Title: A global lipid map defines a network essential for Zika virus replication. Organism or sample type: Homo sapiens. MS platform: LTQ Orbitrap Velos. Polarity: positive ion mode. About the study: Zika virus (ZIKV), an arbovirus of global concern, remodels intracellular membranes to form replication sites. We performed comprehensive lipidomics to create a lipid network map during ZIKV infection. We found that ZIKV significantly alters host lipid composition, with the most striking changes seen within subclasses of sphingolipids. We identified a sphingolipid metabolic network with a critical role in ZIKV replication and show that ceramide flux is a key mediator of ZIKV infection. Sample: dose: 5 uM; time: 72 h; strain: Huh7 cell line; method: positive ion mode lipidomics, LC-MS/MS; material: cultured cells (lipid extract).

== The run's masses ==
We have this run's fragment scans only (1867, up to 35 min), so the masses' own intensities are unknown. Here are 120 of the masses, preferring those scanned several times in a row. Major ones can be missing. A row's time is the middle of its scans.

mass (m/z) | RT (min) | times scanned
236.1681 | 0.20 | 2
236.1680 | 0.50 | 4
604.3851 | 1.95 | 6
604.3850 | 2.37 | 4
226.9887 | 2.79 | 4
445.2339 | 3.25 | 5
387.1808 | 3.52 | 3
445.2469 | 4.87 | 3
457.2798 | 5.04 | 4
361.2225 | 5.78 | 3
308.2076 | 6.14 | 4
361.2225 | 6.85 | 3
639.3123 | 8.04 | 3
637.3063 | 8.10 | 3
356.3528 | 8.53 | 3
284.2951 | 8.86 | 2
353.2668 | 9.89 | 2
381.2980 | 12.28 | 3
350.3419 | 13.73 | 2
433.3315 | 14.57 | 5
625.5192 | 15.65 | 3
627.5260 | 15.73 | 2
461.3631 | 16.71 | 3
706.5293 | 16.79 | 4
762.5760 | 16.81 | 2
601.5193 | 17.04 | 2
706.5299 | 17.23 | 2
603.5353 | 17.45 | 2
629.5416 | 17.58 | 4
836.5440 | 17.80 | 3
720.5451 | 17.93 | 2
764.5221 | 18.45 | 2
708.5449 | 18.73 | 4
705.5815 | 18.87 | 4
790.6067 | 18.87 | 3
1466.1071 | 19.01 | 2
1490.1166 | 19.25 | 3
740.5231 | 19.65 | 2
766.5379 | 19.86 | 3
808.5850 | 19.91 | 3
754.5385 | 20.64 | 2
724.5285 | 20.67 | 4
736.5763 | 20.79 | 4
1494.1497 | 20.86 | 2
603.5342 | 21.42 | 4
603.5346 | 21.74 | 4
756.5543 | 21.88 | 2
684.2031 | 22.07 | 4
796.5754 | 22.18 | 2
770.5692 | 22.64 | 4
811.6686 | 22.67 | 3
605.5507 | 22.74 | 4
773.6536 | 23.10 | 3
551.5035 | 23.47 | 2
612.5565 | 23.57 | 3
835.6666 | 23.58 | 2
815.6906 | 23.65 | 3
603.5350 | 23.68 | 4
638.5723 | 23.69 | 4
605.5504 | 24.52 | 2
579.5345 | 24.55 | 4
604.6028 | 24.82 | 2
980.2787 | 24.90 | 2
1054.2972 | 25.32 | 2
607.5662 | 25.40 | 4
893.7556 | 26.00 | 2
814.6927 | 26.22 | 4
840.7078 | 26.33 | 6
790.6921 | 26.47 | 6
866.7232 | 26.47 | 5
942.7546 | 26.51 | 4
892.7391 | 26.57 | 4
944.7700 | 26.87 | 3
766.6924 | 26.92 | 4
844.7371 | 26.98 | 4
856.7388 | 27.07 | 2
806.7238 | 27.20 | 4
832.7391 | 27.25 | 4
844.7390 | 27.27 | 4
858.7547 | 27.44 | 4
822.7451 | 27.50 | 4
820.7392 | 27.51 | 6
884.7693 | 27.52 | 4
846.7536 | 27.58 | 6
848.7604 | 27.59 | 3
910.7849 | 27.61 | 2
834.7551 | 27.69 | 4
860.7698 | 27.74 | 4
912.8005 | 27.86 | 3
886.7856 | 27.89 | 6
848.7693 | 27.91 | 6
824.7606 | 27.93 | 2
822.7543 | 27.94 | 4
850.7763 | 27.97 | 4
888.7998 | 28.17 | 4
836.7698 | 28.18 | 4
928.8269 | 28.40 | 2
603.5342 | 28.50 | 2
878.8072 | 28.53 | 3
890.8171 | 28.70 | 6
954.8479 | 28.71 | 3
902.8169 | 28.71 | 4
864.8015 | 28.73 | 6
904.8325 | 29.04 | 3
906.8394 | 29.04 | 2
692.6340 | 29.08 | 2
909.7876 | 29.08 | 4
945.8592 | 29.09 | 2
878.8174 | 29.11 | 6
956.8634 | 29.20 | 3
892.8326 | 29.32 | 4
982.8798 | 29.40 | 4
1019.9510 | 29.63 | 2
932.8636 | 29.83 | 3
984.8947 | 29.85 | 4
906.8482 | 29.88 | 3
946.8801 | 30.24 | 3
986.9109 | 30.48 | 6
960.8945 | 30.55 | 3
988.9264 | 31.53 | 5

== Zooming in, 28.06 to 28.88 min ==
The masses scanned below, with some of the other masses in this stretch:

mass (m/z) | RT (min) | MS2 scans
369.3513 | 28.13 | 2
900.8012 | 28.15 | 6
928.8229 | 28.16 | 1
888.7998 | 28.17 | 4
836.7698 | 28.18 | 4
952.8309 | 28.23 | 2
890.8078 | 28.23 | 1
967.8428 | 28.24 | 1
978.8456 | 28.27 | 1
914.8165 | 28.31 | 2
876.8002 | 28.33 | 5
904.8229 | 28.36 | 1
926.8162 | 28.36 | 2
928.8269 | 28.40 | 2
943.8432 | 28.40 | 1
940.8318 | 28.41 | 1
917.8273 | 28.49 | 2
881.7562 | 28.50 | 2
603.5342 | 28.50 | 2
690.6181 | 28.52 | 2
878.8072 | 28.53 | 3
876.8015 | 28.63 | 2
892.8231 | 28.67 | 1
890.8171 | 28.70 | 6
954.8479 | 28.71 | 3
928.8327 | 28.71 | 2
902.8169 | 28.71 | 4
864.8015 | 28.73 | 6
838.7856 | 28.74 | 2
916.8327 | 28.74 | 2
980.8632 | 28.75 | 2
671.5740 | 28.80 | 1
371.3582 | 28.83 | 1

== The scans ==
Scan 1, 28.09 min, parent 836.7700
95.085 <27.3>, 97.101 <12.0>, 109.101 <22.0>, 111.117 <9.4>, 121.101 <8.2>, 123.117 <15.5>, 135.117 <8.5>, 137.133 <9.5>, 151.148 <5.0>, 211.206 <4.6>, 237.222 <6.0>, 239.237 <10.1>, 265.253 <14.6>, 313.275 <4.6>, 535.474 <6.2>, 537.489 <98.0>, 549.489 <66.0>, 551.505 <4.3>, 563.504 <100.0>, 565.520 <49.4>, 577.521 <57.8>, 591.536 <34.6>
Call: Lipid: TG 49:1 (C52H98O6, [M+NH4]+). Only the total of carbons and double bonds is known.
Annotated peaks: 591.536 = C38H71O4+ | 577.521 = C37H69O4+ | 565.520 = C36H69O4+ | 563.504 = C36H67O4+ | 551.505 = C35H67O4+ | 549.489 = C35H65O4+ | 537.489 = C34H65O4+ | 535.474 = C34H63O4+ | 313.275 = C19H37O3+ | 265.253 = C18H33O+ | 239.237 = C16H31O+ | 237.222 = C16H29O+ | 211.206 = C14H27O+ | 151.148 = C11H19+ | 137.133 = C10H17+ | 135.117 = C10H15+ | 123.117 = C9H15+ | 121.101 = C9H13+ | 111.117 = C8H15+ | 109.101 = C8H13+ | 97.101 = C7H13+ | 95.085 = C7H11+

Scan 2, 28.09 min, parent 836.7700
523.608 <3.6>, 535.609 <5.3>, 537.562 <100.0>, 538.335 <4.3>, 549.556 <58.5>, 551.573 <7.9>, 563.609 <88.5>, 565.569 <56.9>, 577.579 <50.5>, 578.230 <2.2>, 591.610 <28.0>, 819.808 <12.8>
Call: Tentative composition C52H102NO6+. A better scan would help confirm this.

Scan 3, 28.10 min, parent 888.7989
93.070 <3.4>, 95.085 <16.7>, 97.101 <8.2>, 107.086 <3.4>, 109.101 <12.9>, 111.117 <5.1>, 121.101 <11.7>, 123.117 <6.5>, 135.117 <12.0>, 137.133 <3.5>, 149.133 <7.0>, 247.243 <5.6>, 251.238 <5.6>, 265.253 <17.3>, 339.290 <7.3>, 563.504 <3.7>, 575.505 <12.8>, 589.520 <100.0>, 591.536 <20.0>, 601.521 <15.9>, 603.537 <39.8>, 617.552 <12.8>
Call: Lipid: TG 53:3 (C56H102O6, [M+NH4]+).
Annotated peaks: 617.552 = C40H73O4+ | 603.537 = C39H71O4+ | 601.521 = C39H69O4+ | 591.536 = C38H71O4+ | 589.520 = C38H69O4+ | 575.505 = C37H67O4+ | 339.290 = C21H39O3+ | 265.253 = C18H33O+ | 251.238 = C17H31O+ | 247.243 = C18H31+ | 149.133 = C11H17+ | 135.117 = C10H15+ | 123.117 = C9H15+ | 121.101 = C9H13+ | 111.117 = C8H15+ | 109.101 = C8H13+ | 97.101 = C7H13+ | 95.085 = C7H11+

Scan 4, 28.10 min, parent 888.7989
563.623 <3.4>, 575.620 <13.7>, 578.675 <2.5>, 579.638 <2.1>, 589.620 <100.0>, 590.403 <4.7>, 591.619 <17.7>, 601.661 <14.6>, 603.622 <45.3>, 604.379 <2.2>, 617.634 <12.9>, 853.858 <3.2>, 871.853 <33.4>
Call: Tentative composition C56H106NO6+. A better scan would help confirm this.

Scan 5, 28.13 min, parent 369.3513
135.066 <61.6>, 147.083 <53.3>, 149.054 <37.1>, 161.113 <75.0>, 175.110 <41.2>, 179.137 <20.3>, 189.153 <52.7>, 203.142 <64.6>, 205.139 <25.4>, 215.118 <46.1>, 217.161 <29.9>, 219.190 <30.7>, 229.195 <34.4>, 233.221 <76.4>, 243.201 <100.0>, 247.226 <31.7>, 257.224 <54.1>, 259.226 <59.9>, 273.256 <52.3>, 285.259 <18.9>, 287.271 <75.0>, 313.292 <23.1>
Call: Tentative composition C27H45+. A better scan would help confirm this. Much of the strong signal is not assigned to this ion.

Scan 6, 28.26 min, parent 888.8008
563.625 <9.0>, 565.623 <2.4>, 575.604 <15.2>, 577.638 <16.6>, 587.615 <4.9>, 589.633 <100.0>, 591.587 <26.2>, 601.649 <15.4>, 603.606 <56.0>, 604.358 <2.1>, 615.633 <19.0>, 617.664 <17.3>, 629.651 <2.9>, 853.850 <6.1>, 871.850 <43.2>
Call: Tentative composition C56H106NO6+.

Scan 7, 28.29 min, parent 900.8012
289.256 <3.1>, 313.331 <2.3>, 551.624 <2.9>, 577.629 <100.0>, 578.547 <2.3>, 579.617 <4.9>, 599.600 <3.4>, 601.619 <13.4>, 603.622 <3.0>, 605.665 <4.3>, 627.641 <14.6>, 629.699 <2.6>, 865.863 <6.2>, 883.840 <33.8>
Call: Tentative composition C57H106NO6+.
Annotated peaks: 577.629 = C40H81O+

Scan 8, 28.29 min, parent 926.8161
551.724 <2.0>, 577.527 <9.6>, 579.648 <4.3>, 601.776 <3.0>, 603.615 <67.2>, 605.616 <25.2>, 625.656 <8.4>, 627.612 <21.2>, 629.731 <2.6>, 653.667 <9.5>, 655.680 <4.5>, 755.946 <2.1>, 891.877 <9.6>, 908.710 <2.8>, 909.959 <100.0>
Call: Tentative composition C59H108NO6+.

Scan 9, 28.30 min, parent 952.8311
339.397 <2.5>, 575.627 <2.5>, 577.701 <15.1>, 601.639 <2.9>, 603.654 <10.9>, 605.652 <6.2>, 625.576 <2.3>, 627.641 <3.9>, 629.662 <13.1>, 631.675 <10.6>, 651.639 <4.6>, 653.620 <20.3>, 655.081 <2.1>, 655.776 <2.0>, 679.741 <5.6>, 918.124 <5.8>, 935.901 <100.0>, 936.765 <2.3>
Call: Tentative composition C61H110NO6+. Much of the strong signal is not assigned to this ion.

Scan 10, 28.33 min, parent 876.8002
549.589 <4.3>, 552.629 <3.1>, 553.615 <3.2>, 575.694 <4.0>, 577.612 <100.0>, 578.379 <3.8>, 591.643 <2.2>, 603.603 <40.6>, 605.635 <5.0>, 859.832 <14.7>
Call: Composition C55H106NO6+; not identified further. A better scan would help confirm this.

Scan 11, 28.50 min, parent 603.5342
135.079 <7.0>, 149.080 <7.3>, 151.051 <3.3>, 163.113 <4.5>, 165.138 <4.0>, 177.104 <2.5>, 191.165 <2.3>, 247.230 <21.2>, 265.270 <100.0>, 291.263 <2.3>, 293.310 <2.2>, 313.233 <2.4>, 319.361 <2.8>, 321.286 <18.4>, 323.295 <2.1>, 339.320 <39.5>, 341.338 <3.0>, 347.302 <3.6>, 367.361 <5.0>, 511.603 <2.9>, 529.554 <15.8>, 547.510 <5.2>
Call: Composition C39H71O4+; not identified further. A better scan would help confirm this. Much of the strong signal is not assigned to this ion.

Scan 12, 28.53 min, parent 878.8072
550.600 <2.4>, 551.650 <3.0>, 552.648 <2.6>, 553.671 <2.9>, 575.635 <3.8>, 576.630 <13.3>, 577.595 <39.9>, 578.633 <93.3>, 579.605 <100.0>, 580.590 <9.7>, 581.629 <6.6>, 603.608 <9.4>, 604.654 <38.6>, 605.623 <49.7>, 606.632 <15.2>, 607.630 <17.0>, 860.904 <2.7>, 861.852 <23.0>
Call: Tentative composition C55H106NO6+. What was isolated is the M+2 isotope of that ion.

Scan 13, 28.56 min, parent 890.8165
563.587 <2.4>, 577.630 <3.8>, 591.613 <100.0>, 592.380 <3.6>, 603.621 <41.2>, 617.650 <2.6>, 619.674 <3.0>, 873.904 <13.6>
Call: Composition C56H108NO6+; not identified further. A better scan would help confirm this.

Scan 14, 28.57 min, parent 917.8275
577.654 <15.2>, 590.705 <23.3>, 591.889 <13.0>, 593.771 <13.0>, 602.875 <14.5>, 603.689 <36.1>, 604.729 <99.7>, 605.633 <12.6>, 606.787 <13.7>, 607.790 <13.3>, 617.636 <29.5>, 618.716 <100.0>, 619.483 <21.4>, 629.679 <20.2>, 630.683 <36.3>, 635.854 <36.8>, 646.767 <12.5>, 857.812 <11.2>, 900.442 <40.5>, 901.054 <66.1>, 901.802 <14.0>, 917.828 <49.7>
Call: Tentative composition C57H109N2O6+. Another ion of the same compound would help confirm this.

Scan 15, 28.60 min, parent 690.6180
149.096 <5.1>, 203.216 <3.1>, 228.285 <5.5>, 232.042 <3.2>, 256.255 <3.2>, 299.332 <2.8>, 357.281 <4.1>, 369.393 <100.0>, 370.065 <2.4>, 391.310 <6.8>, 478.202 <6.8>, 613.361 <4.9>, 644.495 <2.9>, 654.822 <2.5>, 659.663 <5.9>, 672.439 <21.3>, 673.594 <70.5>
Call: Tentative composition C47H80NO2+.

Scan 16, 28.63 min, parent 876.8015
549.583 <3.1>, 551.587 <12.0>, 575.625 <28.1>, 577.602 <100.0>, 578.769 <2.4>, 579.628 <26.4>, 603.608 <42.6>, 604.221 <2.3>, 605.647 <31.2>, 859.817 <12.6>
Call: Composition C55H106NO6+; not identified further. A better scan would help confirm this.

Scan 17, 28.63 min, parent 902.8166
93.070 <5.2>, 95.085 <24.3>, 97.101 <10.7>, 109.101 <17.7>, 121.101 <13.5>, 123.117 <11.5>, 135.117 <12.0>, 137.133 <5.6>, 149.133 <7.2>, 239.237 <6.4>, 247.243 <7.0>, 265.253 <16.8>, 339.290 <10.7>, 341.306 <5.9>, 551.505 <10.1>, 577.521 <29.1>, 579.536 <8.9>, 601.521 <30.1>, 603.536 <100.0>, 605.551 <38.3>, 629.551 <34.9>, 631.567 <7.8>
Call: Lipid: TG 54:3 (C57H104O6, [M+NH4]+). Sum composition; the individual chains are not resolved.
Annotated peaks: 631.567 = C41H75O4+ | 629.551 = C41H73O4+ | 605.551 = C39H73O4+ | 603.536 = C39H71O4+ | 601.521 = C39H69O4+ | 579.536 = C37H71O4+ | 577.521 = C37H69O4+ | 551.505 = C35H67O4+ | 341.306 = C21H41O3+ | 339.290 = C21H39O3+ | 265.253 = C18H33O+ | 247.243 = C18H31+ | 239.237 = C16H31O+ | 149.133 = C11H17+ | 137.133 = C10H17+ | 135.117 = C10H15+ | 123.117 = C9H15+ | 121.101 = C9H13+ | 109.101 = C8H13+ | 97.101 = C7H13+ | 95.085 = C7H11+ | 93.070 = C7H9+

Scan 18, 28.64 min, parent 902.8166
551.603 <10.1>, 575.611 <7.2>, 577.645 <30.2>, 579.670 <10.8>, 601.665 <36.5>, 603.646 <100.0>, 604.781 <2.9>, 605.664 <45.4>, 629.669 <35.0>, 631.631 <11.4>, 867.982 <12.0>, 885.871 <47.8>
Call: C57H108NO6+; most likely C57H104O6 as [M+NH4]+. No structure assigned.

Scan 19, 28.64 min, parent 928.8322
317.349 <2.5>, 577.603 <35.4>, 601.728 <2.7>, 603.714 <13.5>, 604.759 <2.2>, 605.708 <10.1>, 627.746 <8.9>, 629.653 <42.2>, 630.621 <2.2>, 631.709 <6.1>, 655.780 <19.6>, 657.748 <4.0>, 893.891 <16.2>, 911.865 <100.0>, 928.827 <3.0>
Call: Tentative composition C59H110NO6+.

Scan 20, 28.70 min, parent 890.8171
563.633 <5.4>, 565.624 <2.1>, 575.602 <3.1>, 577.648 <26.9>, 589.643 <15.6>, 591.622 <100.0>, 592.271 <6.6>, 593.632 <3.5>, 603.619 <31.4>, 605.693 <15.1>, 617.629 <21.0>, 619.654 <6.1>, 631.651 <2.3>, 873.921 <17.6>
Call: Composition C56H108NO6+; not identified further. A better scan would help confirm this. Much of the strong signal is not assigned to this ion.

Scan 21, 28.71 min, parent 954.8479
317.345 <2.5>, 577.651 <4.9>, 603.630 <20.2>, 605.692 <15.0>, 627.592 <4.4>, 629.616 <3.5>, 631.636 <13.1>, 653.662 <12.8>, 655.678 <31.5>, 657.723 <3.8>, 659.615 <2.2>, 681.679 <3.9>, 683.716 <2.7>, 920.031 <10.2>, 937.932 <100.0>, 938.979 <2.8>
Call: Tentative composition C61H112NO6+. Much of the strong signal is not assigned to this ion.

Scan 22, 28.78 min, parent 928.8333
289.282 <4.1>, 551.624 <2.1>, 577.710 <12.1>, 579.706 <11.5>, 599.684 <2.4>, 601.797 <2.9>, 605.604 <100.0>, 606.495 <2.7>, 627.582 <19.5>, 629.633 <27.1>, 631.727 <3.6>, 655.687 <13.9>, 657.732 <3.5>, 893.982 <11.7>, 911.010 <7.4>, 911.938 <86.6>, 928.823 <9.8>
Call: C59H110NO6+; most likely C59H106O6 as [M+NH4]+. No structure assigned.

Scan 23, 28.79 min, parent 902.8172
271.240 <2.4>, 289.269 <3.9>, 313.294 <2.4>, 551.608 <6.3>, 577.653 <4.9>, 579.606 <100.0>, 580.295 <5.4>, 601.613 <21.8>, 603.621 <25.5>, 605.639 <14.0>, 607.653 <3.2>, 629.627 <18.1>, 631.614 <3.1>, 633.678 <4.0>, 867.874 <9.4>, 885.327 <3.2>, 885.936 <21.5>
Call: Tentative composition C57H108NO6+.

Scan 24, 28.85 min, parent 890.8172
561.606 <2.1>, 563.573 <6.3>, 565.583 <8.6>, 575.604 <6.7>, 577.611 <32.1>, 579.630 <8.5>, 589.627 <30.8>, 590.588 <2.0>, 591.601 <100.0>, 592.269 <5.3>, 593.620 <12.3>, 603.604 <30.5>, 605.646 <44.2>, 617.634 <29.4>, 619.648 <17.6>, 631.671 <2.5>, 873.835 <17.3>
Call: Tentative composition C56H108NO6+.

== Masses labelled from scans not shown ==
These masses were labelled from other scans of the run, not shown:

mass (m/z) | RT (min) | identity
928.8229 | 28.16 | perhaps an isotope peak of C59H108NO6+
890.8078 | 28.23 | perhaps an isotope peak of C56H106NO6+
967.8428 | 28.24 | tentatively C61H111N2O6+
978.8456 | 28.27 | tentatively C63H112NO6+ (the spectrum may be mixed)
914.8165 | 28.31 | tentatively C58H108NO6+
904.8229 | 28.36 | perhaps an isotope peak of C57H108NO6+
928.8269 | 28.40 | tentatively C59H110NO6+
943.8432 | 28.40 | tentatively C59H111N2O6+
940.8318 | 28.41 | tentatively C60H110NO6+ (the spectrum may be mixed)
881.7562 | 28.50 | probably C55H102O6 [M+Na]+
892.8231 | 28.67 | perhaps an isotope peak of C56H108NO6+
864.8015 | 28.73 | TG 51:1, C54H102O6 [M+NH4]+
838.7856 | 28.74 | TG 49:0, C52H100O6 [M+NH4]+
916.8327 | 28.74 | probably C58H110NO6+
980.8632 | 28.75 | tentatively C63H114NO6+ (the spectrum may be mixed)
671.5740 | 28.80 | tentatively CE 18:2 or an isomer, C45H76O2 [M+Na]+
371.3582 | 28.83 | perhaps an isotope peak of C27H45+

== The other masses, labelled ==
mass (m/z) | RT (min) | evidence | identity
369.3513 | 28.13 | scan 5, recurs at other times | tentatively C27H45+ (the spectrum may be mixed) (perhaps background, or a peak's tail)
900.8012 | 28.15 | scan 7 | tentatively C57H106NO6+
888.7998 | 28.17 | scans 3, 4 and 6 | TG 53:3, C56H102O6 [M+NH4]+
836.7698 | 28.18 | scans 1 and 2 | TG 49:1, C52H98O6 [M+NH4]+
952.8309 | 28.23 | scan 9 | tentatively C61H110NO6+ (the spectrum may be mixed)
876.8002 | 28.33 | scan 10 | probably C55H106NO6+
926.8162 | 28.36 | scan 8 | tentatively C59H108NO6+
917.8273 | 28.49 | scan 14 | tentatively C57H109N2O6+
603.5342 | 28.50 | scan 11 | probably C39H71O4+ (the spectrum may be mixed)
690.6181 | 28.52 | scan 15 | tentatively C47H80NO2+
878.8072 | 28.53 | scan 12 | perhaps an isotope peak of C55H106NO6+
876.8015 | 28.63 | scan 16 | probably C55H106NO6+
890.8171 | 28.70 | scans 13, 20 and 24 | probably C56H108NO6+
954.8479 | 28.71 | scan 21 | tentatively C61H112NO6+ (the spectrum may be mixed)
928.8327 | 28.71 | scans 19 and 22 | probably C59H106O6 [M+NH4]+
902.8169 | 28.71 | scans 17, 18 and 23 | TG 54:3, C57H104O6 [M+NH4]+